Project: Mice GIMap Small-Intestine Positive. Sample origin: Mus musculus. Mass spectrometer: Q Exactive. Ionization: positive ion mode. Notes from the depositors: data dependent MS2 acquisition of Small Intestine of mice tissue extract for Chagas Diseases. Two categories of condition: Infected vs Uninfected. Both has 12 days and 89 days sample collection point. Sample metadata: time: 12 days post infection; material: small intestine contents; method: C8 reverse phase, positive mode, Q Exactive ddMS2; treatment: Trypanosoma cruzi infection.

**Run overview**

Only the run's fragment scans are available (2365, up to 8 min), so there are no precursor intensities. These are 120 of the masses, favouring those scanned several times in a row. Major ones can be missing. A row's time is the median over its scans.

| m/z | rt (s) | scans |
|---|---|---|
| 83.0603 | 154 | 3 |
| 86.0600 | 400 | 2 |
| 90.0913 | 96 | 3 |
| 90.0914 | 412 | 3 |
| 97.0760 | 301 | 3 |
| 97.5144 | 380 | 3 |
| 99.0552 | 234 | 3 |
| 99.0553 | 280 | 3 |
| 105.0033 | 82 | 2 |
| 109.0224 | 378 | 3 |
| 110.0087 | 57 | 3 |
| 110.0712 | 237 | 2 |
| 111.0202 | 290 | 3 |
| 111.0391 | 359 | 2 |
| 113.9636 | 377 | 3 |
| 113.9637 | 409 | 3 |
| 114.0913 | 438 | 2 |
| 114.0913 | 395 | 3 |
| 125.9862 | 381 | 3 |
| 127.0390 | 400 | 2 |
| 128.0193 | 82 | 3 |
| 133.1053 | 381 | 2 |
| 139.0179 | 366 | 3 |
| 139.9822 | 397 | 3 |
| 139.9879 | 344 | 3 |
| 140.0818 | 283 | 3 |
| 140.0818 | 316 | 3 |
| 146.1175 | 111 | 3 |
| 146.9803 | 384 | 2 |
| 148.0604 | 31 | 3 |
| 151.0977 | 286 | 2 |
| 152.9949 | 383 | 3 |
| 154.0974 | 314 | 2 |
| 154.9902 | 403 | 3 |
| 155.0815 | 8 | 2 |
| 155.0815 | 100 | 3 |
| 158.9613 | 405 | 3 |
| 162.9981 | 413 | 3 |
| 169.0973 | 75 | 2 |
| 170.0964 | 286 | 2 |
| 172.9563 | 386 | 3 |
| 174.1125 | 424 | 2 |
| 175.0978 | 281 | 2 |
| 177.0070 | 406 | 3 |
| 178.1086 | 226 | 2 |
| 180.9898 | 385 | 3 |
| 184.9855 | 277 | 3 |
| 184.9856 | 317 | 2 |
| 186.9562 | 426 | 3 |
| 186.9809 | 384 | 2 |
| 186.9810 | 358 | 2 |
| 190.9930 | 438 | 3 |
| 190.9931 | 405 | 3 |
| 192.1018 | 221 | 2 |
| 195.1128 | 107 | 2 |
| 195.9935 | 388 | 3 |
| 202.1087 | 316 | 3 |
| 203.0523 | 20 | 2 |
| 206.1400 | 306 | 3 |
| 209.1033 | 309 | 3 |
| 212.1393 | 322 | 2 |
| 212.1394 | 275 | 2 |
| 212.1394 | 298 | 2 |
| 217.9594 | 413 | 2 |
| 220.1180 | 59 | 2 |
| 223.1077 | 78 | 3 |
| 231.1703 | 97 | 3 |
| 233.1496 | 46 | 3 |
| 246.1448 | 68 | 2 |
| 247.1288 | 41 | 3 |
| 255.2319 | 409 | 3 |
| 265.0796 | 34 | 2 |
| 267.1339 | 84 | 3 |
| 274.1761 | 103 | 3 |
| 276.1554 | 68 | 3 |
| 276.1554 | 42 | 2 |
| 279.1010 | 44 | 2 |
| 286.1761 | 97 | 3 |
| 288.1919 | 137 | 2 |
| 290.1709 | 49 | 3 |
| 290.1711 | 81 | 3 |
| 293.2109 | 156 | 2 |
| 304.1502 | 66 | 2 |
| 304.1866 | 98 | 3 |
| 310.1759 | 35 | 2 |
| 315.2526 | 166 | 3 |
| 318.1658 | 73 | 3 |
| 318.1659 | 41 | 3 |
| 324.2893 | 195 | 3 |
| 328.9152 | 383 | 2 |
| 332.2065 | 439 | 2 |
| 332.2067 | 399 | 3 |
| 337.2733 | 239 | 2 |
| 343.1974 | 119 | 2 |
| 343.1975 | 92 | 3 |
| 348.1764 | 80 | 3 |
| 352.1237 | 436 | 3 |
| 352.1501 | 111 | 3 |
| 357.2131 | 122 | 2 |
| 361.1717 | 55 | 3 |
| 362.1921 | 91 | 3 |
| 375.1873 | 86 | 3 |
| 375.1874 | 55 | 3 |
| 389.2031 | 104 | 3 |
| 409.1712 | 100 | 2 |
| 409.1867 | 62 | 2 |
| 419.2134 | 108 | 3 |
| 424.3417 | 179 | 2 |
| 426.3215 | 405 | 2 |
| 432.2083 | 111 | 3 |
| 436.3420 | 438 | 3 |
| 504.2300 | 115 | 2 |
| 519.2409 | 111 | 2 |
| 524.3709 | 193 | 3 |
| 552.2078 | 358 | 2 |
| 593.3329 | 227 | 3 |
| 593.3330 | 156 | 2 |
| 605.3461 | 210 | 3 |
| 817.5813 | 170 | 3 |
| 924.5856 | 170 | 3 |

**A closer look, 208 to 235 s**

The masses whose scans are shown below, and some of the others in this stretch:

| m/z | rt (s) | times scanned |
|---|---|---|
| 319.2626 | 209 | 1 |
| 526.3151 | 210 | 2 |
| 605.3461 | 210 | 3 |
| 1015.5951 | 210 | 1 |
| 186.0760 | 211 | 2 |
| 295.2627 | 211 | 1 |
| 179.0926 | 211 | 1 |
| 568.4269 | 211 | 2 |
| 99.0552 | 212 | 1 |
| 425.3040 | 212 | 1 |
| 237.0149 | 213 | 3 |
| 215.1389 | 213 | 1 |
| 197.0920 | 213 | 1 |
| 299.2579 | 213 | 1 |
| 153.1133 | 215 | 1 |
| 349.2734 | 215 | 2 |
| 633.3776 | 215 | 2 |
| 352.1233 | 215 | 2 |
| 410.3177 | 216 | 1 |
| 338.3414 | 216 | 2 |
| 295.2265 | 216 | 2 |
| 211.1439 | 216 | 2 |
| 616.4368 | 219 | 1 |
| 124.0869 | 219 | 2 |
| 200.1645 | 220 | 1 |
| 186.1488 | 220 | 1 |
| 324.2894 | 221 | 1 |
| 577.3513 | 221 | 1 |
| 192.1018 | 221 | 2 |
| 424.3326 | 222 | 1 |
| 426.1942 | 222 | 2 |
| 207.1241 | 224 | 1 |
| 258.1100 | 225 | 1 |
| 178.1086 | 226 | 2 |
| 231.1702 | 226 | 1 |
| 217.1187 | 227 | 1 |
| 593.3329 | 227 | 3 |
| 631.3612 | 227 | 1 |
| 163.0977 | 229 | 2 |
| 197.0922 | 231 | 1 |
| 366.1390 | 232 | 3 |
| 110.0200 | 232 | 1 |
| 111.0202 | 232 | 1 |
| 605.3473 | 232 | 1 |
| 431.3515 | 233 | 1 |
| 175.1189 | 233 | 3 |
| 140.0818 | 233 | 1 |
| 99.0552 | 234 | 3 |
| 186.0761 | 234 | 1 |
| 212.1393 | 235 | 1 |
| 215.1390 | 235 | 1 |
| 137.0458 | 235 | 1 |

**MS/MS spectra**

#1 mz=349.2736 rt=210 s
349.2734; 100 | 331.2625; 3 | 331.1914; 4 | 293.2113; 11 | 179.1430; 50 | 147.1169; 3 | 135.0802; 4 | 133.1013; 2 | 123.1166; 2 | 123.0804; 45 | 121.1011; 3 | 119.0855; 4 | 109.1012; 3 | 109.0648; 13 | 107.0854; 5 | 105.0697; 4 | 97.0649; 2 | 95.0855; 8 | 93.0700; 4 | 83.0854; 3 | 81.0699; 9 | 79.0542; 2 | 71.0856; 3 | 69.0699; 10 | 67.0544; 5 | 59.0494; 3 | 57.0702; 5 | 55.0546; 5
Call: Tentatively 12,15-Epoxy-13,14-dimethyleicosa-10,12,14-trienoic acid, CCCCCc1oc(C=CCCCCCCCCC(=O)O)c(C)c1C or a related isomer (C22H36O3, [M+H]+). Class: Fatty Acyls.
Peak assignments:
  349.2734 = C22H37O3+ precursor
  331.2625 = C22H35O2+ (loss of H2O)
  293.2113 = C18H29O3+ (loss of C4H8)
  179.1430 = C12H19O+ (loss of C10H18O2)
  147.1169 = C11H15+
  135.0802 = C9H11O+
  133.1013 = C10H13+
  123.1166 = C9H15+
  123.0804 = C8H11O+
  121.1011 = C9H13+
  119.0855 = C9H11+
  109.1012 = C8H13+
  109.0648 = C7H9O+
  107.0854 = C8H11+
  105.0697 = C8H9+
  97.0649 = C6H9O+
  95.0855 = C7H11+
  93.0700 = C7H9+
  83.0854 = C6H11+
  81.0699 = C6H9+
  79.0542 = C6H7+
  71.0856 = C5H11+
  69.0699 = C5H9+
  67.0544 = C5H7+
  59.0494 = C3H7O+
  57.0702 = C4H9+
  55.0546 = C4H7+

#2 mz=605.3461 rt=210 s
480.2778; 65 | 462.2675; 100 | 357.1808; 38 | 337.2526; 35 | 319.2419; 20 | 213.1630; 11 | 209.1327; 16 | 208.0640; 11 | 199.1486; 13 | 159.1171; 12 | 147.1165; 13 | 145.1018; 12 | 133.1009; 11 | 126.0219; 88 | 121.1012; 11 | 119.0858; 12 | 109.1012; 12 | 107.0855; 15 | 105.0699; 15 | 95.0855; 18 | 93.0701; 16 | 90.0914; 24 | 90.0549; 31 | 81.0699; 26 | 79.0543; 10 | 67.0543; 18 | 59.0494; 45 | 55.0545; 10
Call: By mass alone: 159.1171 C12H15+, 147.1165 C11H15+, 133.1009 C10H13+, 121.1012 C9H13+, 119.0858 C9H11+, 109.1012 C8H13+, 107.0855 C8H11+, 105.0699 C8H9+, 95.0855 C7H11+, 93.0701 C7H9+, 90.0914 C4H12NO+, 90.0549 C3H8NO2+, 81.0699 C6H9+, 79.0543 C6H7+, 67.0543 C5H7+, 59.0494 C3H7O+, 55.0545 C4H7+.

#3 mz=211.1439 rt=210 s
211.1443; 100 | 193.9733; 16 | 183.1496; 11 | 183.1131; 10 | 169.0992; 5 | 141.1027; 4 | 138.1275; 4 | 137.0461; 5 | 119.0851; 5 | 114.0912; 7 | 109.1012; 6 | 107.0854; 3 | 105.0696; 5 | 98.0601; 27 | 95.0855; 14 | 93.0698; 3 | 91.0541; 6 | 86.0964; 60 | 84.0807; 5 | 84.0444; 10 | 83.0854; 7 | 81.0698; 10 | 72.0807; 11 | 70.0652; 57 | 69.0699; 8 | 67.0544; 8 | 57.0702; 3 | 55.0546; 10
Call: Likely Cyclo(proline-leucine), CC(C)CC1NC(=O)C2CCCN2C1=O or a close isomer (C11H18N2O2, [M+H]+). Class: Carboxylic acids and derivatives.
Peak assignments:
  211.1443 = C11H19N2O2+ precursor
  183.1496 = C10H19N2O+ (loss of CO)
  183.1131 = C9H15N2O2+ (loss of C2H4)
  141.1027 = C7H13N2O+ (loss of C4H6O)
  138.1275 = C9H16N+ (loss of C2H3NO2)
  119.0851 = C9H11+ (loss of C2H8N2O2)
  114.0912 = C6H12NO+ (loss of C5H7NO)
  109.1012 = C8H13+ (loss of C3H6N2O2)
  107.0854 = C8H11+ (loss of C3H8N2O2)
  105.0696 = C8H9+ (loss of C3H10N2O2)
  98.0601 = C5H8NO+ (loss of C6H11NO)
  95.0855 = C7H11+ (loss of C4H8N2O2)
  93.0698 = C7H9+ (loss of C4H10N2O2)
  91.0541 = C7H7+ (loss of C4H12N2O2)
  86.0964 = C5H12N+ (loss of C6H7NO2)
  84.0807 = C5H10N+ (loss of C6H9NO2)
  84.0444 = C4H6NO+ (loss of C7H13NO)
  83.0854 = C6H11+ (loss of C5H8N2O2)
  81.0698 = C6H9+ (loss of C5H10N2O2)
  72.0807 = C4H10N+ (loss of C7H9NO2)
  70.0652 = C4H8N+ (loss of C7H11NO2)
  69.0699 = C5H9+ (loss of C6H10N2O2)
  67.0544 = C5H7+ (loss of C6H12N2O2)
  57.0702 = C4H9+ (loss of C7H10N2O2)
  55.0546 = C4H7+ (loss of C7H12N2O2)
Structure candidates for C11H18N2O2 [M+H]+, most likely first:
  Cyclo(proline-leucine), CC(C)CC1NC(=O)C2CCCN2C1=O (0.35)
  not listed (0.65)

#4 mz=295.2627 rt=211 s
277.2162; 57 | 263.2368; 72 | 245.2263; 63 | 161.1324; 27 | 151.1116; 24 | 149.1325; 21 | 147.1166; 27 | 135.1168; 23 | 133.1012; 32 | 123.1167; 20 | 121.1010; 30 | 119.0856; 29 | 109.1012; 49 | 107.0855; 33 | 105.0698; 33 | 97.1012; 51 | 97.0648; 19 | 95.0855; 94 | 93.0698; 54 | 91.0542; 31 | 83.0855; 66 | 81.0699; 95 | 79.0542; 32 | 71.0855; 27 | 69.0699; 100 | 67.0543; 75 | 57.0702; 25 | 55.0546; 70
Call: C19H36O3, seen as [M+H-H2O]+: FA 18:1;O methyl ester. Belongs to fatty acid ester.
Peak assignments:
  263.2368 = C18H31O+ (loss of CH4O)
  245.2263 = C18H29+
  161.1324 = C12H17+
  151.1116 = C10H15O+ (loss of C9H20O)
  149.1325 = C11H17+ (loss of C8H18O2)
  147.1166 = C11H15+
  135.1168 = C10H15+ (loss of C9H20O2)
  133.1012 = C10H13+
  123.1167 = C9H15+ (loss of C10H20O2)
  121.1010 = C9H13+ (loss of C10H22O2)
  119.0856 = C9H11+
  109.1012 = C8H13+ (loss of C11H22O2)
  107.0855 = C8H11+ (loss of C11H24O2)
  105.0698 = C8H9+
  97.1012 = C7H13+ (loss of C12H22O2)
  97.0648 = C6H9O+ (loss of C13H26O)
  95.0855 = C7H11+
  93.0698 = C7H9+
  91.0542 = C7H7+
  83.0855 = C6H11+
  81.0699 = C6H9+
  79.0542 = C6H7+
  71.0855 = C5H11+
  69.0699 = C5H9+
  67.0543 = C5H7+
  57.0702 = C4H9+
  55.0546 = C4H7+

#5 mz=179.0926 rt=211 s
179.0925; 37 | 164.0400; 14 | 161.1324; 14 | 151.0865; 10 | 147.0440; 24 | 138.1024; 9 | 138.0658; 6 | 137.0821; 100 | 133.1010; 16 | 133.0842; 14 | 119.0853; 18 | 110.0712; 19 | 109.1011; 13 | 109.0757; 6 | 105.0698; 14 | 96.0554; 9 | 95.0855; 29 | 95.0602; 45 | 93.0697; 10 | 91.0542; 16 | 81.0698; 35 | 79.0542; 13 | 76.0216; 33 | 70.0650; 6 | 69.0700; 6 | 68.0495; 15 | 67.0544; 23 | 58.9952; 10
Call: Ion C8H11N4O+, likely [M+H]+ of C8H10N4O; structure open.
Peak assignments:
  179.0925 = C8H11N4O+ precursor
  138.0658 = C6H8N3O+ (loss of C2H3N)
  137.0821 = C6H9N4+ (loss of C2H2O)
  110.0712 = C5H8N3+ (loss of C3H3NO)
  109.0757 = C6H9N2+ (loss of C2H2N2O)
  96.0554 = C4H6N3+ (loss of C4H5NO)
  95.0602 = C5H7N2+ (loss of C3H4N2O)
  81.0698 = C6H9+ (loss of C2H2N4O)
  79.0542 = C6H7+ (loss of C2H4N4O)
  70.0650 = C4H8N+ (loss of C4H3N3O)
  69.0700 = C5H9+ (loss of C3H2N4O)
  68.0495 = C4H6N+ (loss of C4H5N3O)
  67.0544 = C5H7+ (loss of C3H4N4O)

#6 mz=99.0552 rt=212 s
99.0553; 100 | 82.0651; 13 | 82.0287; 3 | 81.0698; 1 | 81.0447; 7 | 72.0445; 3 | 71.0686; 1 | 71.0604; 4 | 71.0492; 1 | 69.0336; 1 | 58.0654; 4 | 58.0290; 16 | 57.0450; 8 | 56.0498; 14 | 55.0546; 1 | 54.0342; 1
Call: Composition C4H7N2O+; not identified further.
Peak assignments:
  99.0553 = C4H7N2O+ precursor
  82.0287 = C4H4NO+ (loss of NH3)
  81.0447 = C4H5N2+ (loss of H2O)
  72.0445 = C3H6NO+ (loss of HCN)
  71.0604 = C3H7N2+ (loss of CO)
  58.0290 = C2H4NO+ (loss of C2H3N)
  57.0450 = C2H5N2+ (loss of C2H2O)
  56.0498 = C3H6N+ (loss of HNCO)
  54.0342 = C3H4N+ (loss of CH3NO)

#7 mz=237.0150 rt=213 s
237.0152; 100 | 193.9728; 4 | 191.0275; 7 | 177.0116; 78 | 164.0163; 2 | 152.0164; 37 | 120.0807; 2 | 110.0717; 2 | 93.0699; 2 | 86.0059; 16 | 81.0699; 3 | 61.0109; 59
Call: Tentatively 2-(4,5-dihydro-1,3-thiazol-2-yl)-1,3-benzothiazol-6-ol, Oc1ccc2nc(C3=NCCS3)sc2c1 (C10H8N2OS2, [M+H]+). Class: Benzothiazoles.
Peak assignments:
  237.0152 = C10H9N2OS2+ precursor
  191.0275 = C9H7N2OS+ (loss of CH2S)
  177.0116 = C8H5N2OS+ (loss of C2H4S)
  152.0164 = C7H6NOS+ (loss of C3H3NS)
  86.0059 = C3H4NS+ (loss of C7H5NOS)
  61.0109 = C2H5S+ (loss of C8H4N2OS)
Structure candidates for C10H8N2OS2 [M+H]+, most likely first:
  2-(4,5-dihydro-1,3-thiazol-2-yl)-1,3-benzothiazol-6-ol, Oc1ccc2nc(C3=NCCS3)sc2c1 (0.52)
  2-(4,5-dihydro-1,3-thiazol-2-yl)-1,2-benzothiazol-3-one, O=c1c2ccccc2sn1C1=NCCS1 (0.04)
  2-(4,5-dihydro-1,3-thiazol-2-yl)-1,3-benzothiazol-4-ol, Oc1cccc2sc(C3=NCCS3)nc12 (0.04)
  not listed (0.40)

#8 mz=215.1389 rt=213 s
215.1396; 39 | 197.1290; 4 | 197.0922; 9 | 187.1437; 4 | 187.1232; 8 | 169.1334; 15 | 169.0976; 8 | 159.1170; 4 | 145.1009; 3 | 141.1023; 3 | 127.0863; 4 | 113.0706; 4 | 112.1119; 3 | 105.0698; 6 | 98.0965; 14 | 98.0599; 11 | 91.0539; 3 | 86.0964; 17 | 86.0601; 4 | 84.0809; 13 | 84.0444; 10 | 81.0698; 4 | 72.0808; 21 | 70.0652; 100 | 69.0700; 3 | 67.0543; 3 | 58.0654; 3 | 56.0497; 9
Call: Ion C10H19N2O3+, likely [M+H]+ of C10H18N2O3; structure open. Class: Carboxylic acids and derivatives.
Peak assignments:
  215.1396 = C10H19N2O3+ precursor
  169.1334 = C9H17N2O+ (loss of CH2O2)
  169.0976 = C8H13N2O2+ (loss of C2H6O)
  105.0698 = C8H9+
  98.0965 = C6H12N+ (loss of C4H7NO3)
  98.0599 = C5H8NO+ (loss of C5H11NO2)
  86.0964 = C5H12N+ (loss of C5H7NO3)
  84.0809 = C5H10N+ (loss of C5H9NO3)
  84.0444 = C4H6NO+ (loss of C6H13NO2)
  81.0698 = C6H9+ (loss of C4H10N2O3)
  72.0808 = C4H10N+ (loss of C6H9NO3)
  70.0652 = C4H8N+ (loss of C6H11NO3)
  56.0497 = C3H6N+ (loss of C7H13NO3)

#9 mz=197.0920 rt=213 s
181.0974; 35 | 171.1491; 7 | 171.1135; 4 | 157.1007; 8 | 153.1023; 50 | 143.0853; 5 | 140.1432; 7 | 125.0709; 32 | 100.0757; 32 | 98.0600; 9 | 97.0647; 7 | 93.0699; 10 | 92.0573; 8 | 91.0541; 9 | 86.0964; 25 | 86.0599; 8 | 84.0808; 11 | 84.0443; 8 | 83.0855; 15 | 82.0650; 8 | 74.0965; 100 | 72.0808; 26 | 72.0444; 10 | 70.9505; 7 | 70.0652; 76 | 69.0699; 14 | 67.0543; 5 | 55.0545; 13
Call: Ion C9H13N2O3+, likely [M+H]+ of C9H12N2O3; structure open.
Peak assignments:
  153.1023 = C8H13N2O+ (loss of CO2)
  125.0709 = C6H9N2O+ (loss of C3H4O2)
  100.0757 = C5H10NO+ (loss of C4H3NO2)
  98.0600 = C5H8NO+ (loss of C4H5NO2)
  97.0647 = C6H9O+ (loss of C3H4N2O2)
  93.0699 = C7H9+ (loss of C2H4N2O3)
  91.0541 = C7H7+ (loss of C2H6N2O3)
  86.0599 = C4H8NO+ (loss of C5H5NO2)
  84.0808 = C5H10N+ (loss of C4H3NO3)
  84.0443 = C4H6NO+ (loss of C5H7NO2)
  83.0855 = C6H11+ (loss of C3H2N2O3)
  82.0650 = C5H8N+ (loss of C4H5NO3)
  72.0808 = C4H10N+ (loss of C5H3NO3)
  72.0444 = C3H6NO+ (loss of C6H7NO2)
  70.0652 = C4H8N+ (loss of C5H5NO3)
  69.0699 = C5H9+ (loss of C4H4N2O3)
  67.0543 = C5H7+ (loss of C4H6N2O3)
  55.0545 = C4H7+ (loss of C5H6N2O3)

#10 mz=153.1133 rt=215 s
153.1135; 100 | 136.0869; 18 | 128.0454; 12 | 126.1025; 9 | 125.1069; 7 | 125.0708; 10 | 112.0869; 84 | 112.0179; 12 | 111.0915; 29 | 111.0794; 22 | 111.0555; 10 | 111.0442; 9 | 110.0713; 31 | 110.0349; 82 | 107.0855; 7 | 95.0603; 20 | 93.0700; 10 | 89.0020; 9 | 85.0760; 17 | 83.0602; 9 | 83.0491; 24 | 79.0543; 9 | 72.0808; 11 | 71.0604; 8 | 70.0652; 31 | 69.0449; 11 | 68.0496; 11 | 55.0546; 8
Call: Composition C7H13N4+; not identified further.
Peak assignments:
  153.1135 = C7H13N4+ precursor
  136.0869 = C7H10N3+ (loss of NH3)
  126.1025 = C6H12N3+ (loss of HCN)
  112.0869 = C5H10N3+ (loss of C2H3N)
  111.0915 = C6H11N2+ (loss of CH2N2)
  110.0713 = C5H8N3+ (loss of C2H5N)
  95.0603 = C5H7N2+ (loss of C2H6N2)
  85.0760 = C4H9N2+ (loss of C3H4N2)
  83.0602 = C4H7N2+ (loss of C3H6N2)
  72.0808 = C4H10N+ (loss of C3H3N3)
  71.0604 = C3H7N2+ (loss of C4H6N2)
  70.0652 = C4H8N+ (loss of C3H5N3)
  69.0449 = C3H5N2+ (loss of C4H8N2)
  68.0496 = C4H6N+ (loss of C3H7N3)
  55.0546 = C4H7+ (loss of C3H6N4)

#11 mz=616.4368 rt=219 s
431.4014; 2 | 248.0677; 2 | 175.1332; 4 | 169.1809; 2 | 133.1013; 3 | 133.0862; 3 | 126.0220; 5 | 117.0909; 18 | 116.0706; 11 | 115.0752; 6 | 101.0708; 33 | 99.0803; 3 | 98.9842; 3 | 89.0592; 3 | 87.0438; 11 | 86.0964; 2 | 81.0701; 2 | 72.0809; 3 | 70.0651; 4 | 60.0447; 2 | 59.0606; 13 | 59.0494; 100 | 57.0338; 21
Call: By mass alone: 117.0909 C6H13O2+, 116.0706 C5H10NO2+, 115.0752 C6H11O2+, 101.0708 C4H9N2O+, 87.0438 C4H7O2+, 59.0606 C2H7N2+, 59.0494 C3H7O+, 57.0338 C3H5O+.

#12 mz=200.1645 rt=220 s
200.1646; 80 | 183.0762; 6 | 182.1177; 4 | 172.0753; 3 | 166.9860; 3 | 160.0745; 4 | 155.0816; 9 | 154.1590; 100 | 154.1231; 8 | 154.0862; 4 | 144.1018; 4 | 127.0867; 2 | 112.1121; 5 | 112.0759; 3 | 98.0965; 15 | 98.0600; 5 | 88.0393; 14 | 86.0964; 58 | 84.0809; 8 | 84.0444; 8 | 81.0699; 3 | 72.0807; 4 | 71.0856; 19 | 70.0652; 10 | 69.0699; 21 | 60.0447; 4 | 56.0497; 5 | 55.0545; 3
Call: Composition C11H22NO2+; not identified further. Class: Carboxylic acids and derivatives.
Peak assignments:
  200.1646 = C11H22NO2+ precursor
  154.1590 = C10H20N+ (loss of CH2O2)
  154.1231 = C9H16NO+ (loss of C2H6O)
  112.1121 = C7H14N+ (loss of C4H8O2)
  98.0965 = C6H12N+ (loss of C5H10O2)
  98.0600 = C5H8NO+ (loss of C6H14O)
  88.0393 = C3H6NO2+ (loss of C8H16)
  86.0964 = C5H12N+ (loss of C6H10O2)
  84.0809 = C5H10N+ (loss of C6H12O2)
  84.0444 = C4H6NO+ (loss of C7H16O)
  72.0807 = C4H10N+ (loss of C7H12O2)
  71.0856 = C5H11+ (loss of C6H11NO2)
  70.0652 = C4H8N+ (loss of C7H14O2)
  69.0699 = C5H9+ (loss of C6H13NO2)
  56.0497 = C3H6N+ (loss of C8H16O2)

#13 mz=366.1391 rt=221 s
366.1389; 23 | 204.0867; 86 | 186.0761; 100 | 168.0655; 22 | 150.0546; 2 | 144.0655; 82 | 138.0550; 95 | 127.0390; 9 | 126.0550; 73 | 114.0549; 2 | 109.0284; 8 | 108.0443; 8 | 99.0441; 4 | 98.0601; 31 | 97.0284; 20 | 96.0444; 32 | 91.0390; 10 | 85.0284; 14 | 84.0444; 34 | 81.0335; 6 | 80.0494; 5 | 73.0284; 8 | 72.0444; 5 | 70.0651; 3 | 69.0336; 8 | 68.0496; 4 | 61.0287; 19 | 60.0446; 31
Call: Composition C14H24NO10+; not identified further. Class: Organooxygen compounds.
Peak assignments:
  366.1389 = C14H24NO10+ precursor
  204.0867 = C8H14NO5+ (loss of C6H10O5)
  186.0761 = C8H12NO4+ (loss of C6H12O6)
  168.0655 = C8H10NO3+ (loss of C6H14O7)
  144.0655 = C6H10NO3+
  138.0550 = C7H8NO2+
  127.0390 = C6H7O3+
  126.0550 = C6H8NO2+
  109.0284 = C6H5O2+
  108.0443 = C6H6NO+
  98.0601 = C5H8NO+
  97.0284 = C5H5O2+
  96.0444 = C5H6NO+
  91.0390 = C3H7O3+
  85.0284 = C4H5O2+
  84.0444 = C4H6NO+
  81.0335 = C5H5O+
  80.0494 = C5H6N+
  73.0284 = C3H5O2+
  72.0444 = C3H6NO+
  69.0336 = C4H5O+
  68.0496 = C4H6N+
  61.0287 = C2H5O2+
  60.0446 = C2H6NO+

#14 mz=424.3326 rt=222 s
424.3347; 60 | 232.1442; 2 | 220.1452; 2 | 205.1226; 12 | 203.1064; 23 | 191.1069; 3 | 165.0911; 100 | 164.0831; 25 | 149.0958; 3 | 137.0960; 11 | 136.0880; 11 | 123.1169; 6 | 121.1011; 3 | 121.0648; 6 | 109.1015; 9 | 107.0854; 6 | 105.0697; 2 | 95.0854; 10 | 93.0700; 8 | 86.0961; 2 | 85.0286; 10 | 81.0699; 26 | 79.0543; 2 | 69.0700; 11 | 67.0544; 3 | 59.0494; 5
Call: The ion is best explained as C29H44O2+.
Peak assignments:
  424.3347 = C29H44O2+ precursor
  205.1226 = C13H17O2+
  203.1064 = C13H15O2+
  165.0911 = C10H13O2+
  164.0831 = C10H12O2+•
  137.0960 = C9H13O+
  136.0880 = C9H12O+•
  123.1169 = C9H15+
  121.0648 = C8H9O+
  109.1015 = C8H13+
  107.0854 = C8H11+
  95.0854 = C7H11+
  93.0700 = C7H9+
  85.0286 = C4H5O2+
  81.0699 = C6H9+
  69.0700 = C5H9+
  59.0494 = C3H7O+

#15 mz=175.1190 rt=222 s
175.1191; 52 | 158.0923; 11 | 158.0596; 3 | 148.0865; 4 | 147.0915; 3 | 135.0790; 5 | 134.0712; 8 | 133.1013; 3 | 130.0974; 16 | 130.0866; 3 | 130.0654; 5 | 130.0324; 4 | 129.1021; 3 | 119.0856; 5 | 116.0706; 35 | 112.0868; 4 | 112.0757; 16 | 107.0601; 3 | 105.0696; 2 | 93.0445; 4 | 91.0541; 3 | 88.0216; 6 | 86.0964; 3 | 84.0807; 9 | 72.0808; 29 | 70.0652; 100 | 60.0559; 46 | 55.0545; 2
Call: Ion C6H15N4O2+, likely [M+H]+ of C6H14N4O2; structure open. Class: Carboxylic acids and derivatives.
Peak assignments:
  175.1191 = C6H15N4O2+ precursor
  158.0923 = C6H12N3O2+ (loss of NH3)
  130.0974 = C5H12N3O+ (loss of CH3NO)
  116.0706 = C5H10NO2+ (loss of CH5N3)
  112.0868 = C5H10N3+ (loss of CH5NO2)
  84.0807 = C5H10N+ (loss of CH5N3O2)
  72.0808 = C4H10N+ (loss of C2H5N3O2)
  70.0652 = C4H8N+ (loss of C2H7N3O2)
Structure candidates for C6H14N4O2 [M+H]+, most likely first:
  Arginine, NC(N)=NCCCC(N)C(=O)O (0.40)
  not listed (0.60)

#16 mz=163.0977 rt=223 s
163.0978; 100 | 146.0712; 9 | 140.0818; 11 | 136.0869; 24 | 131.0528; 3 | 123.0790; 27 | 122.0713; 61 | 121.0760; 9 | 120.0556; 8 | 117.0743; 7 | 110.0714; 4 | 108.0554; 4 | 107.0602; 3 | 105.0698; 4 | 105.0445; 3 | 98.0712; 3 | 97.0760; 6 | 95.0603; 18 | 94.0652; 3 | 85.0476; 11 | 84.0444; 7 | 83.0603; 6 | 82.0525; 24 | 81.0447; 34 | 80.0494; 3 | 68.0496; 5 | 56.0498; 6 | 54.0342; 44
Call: Composition C8H11N4+; not identified further.
Peak assignments:
  163.0978 = C8H11N4+ precursor
  146.0712 = C8H8N3+ (loss of NH3)
  136.0869 = C7H10N3+ (loss of HCN)
  123.0790 = C6H9N3+•
  122.0713 = C6H8N3+ (loss of C2H3N)
  121.0760 = C7H9N2+ (loss of CH2N2)
  120.0556 = C6H6N3+ (loss of C2H5N)
  110.0714 = C5H8N3+ (loss of C3H3N)
  108.0554 = C5H6N3+ (loss of C3H5N)
  107.0602 = C6H7N2+ (loss of C2H4N2)
  105.0445 = C6H5N2+ (loss of C2H6N2)
  98.0712 = C4H8N3+ (loss of C4H3N)
  97.0760 = C5H9N2+ (loss of C3H2N2)
  95.0603 = C5H7N2+ (loss of C3H4N2)
  94.0652 = C6H8N+ (loss of C2H3N3)
  83.0603 = C4H7N2+ (loss of C4H4N2)
  81.0447 = C4H5N2+ (loss of C4H6N2)
  80.0494 = C5H6N+ (loss of C3H5N3)
  68.0496 = C4H6N+ (loss of C4H5N3)
  56.0498 = C3H6N+ (loss of C5H5N3)
  54.0342 = C3H4N+ (loss of C5H7N3)

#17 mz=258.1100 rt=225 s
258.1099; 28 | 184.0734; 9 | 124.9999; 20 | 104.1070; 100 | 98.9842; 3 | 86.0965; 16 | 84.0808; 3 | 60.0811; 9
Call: Composition C8H21NO6P+; not identified further. Class: Glycerophospholipids.
Peak assignments:
  258.1099 = C8H21NO6P+ precursor
  184.0734 = C5H15NO4P+ (loss of C3H6O2)
  124.9999 = C2H6O4P+ (loss of C6H15NO2)
  104.1070 = C5H14NO+ (loss of C3H7O5P)
  86.0965 = C5H12N+ (loss of C3H9O6P)
  60.0811 = C3H10N+ (loss of C5H11O6P)

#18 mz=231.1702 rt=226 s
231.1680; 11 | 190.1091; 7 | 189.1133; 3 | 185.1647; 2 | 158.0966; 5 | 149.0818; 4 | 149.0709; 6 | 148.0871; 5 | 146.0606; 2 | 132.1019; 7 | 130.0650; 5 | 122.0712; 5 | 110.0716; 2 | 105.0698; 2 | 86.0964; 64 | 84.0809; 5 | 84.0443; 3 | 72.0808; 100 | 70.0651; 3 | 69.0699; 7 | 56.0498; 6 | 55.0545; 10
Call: Level 3: C11H22N2O3 | [M+H]+ | ValylIsoleucine or isomer | CC(C)C(N)C(=O)NC(C(=O)O)C(C)CC. Belongs to Organic acids and derivatives > Carboxylic acids and derivatives.
Peak assignments:
  231.1680 = C11H23N2O3+ precursor
  185.1647 = C10H21N2O+ (loss of CH2O2)
  132.1019 = C6H14NO2+ (loss of C5H9NO)
  86.0964 = C5H12N+ (loss of C6H11NO3)
  84.0809 = C5H10N+ (loss of C6H13NO3)
  72.0808 = C4H10N+ (loss of C7H13NO3)
  70.0651 = C4H8N+ (loss of C7H15NO3)
  55.0545 = C4H7+ (loss of C7H16N2O3)

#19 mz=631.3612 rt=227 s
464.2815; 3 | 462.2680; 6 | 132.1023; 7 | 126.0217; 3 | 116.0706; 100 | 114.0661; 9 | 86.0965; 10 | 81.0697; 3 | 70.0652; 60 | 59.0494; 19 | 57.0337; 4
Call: By mass alone: 132.1023 C6H14NO2+, 116.0706 C5H10NO2+, 114.0661 C4H8N3O+, 86.0965 C5H12N+, 70.0652 C4H8N+, 59.0494 C3H7O+.

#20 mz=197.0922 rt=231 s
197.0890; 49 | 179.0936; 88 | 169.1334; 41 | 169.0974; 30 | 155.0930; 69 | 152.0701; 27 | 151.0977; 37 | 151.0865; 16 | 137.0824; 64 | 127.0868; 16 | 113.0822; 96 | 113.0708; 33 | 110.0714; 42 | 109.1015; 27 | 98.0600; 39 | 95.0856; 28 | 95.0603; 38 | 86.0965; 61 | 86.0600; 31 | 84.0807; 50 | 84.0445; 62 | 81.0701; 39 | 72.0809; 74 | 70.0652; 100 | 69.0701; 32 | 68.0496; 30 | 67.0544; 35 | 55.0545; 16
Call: Composition C9H13N2O3+; not identified further. This ion alone may not settle the call.
Peak assignments:
  169.0974 = C8H13N2O2+ (loss of CO)
  152.0701 = C8H10NO2+ (loss of CH3NO)
  151.0865 = C8H11N2O+ (loss of CH2O2)
  127.0868 = C6H11N2O+ (loss of C3H2O2)
  113.0708 = C5H9N2O+ (loss of C4H4O2)
  109.1015 = C8H13+ (loss of CN2O3)
  98.0600 = C5H8NO+ (loss of C4H5NO2)
  95.0856 = C7H11+ (loss of C2H2N2O3)
  95.0603 = C5H7N2+ (loss of C4H6O3)
  86.0600 = C4H8NO+ (loss of C5H5NO2)
  84.0807 = C5H10N+ (loss of C4H3NO3)
  84.0445 = C4H6NO+ (loss of C5H7NO2)
  81.0701 = C6H9+ (loss of C3H4N2O3)
  72.0809 = C4H10N+ (loss of C5H3NO3)
  70.0652 = C4H8N+ (loss of C5H5NO3)
  69.0701 = C5H9+ (loss of C4H4N2O3)
  68.0496 = C4H6N+ (loss of C5H7NO3)
  67.0544 = C5H7+ (loss of C4H6N2O3)
  55.0545 = C4H7+ (loss of C5H6N2O3)

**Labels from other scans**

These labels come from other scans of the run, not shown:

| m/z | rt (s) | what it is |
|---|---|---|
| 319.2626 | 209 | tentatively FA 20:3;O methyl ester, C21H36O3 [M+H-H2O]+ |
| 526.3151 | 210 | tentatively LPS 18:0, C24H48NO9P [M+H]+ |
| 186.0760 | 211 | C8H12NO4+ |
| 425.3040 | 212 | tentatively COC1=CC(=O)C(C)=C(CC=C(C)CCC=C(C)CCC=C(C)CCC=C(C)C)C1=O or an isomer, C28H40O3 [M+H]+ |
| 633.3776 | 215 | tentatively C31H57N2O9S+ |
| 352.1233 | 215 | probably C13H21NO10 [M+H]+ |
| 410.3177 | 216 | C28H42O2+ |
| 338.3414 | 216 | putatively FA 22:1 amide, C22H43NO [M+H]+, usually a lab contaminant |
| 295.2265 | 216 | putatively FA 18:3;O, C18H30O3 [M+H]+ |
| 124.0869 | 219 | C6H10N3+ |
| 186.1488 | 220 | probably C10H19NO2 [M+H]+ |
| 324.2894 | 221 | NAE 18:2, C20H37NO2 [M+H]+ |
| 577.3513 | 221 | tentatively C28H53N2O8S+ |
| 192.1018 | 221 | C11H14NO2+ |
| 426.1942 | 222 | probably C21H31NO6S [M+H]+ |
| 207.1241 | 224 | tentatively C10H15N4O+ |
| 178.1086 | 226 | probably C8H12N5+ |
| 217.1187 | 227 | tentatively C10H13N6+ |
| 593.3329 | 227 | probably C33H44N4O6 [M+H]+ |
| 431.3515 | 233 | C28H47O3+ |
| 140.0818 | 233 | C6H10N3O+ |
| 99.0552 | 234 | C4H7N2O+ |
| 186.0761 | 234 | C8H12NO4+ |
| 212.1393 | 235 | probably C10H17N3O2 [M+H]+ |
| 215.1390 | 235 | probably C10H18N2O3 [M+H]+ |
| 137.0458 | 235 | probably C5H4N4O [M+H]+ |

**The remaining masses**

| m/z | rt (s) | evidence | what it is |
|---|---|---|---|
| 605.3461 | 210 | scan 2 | not assigned |
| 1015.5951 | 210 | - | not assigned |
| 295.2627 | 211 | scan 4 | putatively FA 18:1;O methyl ester, C19H36O3 [M+H-H2O]+ |
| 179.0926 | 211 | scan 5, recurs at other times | probably C8H10N4O [M+H]+ (perhaps background, or a peak's tail) |
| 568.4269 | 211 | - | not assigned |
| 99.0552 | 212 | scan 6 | C4H7N2O+ |
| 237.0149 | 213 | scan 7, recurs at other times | tentatively 2-(4,5-dihydro-1,3-thiazol-2-yl)-1,3-benzothiazol-6-ol, C10H8N2OS2 [M+H]+ (perhaps background, or a peak's tail) |
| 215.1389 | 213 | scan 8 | probably C10H18N2O3 [M+H]+ |
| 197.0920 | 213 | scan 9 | probably C9H12N2O3 [M+H]+ |
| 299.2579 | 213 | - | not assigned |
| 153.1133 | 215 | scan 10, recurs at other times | C7H13N4+ (perhaps background, or a peak's tail) |
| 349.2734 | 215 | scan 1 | tentatively 12,15-Epoxy-13,14-dimethyleicosa-10,12,14-trienoic acid or an isomer, C22H36O3 [M+H]+ |
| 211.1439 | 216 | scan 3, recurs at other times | likely Cyclo(proline-leucine) or an isomer, C11H18N2O2 [M+H]+ (perhaps background, or a peak's tail) |
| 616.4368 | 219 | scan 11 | not assigned |
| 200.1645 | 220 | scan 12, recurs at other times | C11H22NO2+ (perhaps background, or a peak's tail) |
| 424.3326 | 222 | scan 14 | C29H44O2+ |
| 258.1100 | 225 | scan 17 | C8H21NO6P+ |
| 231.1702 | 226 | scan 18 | tentatively ValylIsoleucine or an isomer, C11H22N2O3 [M+H]+ |
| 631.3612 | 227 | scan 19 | not assigned |
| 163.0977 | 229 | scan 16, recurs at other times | C8H11N4+ (perhaps background, or a peak's tail) |
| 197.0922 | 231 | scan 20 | probably C9H13N2O3+ |
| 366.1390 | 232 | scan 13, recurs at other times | C14H24NO10+ (perhaps background, or a peak's tail) |
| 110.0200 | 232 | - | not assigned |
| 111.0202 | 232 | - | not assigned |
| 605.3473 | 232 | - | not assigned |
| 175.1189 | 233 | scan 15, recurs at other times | probably C6H14N4O2 [M+H]+ (perhaps background, or a peak's tail) |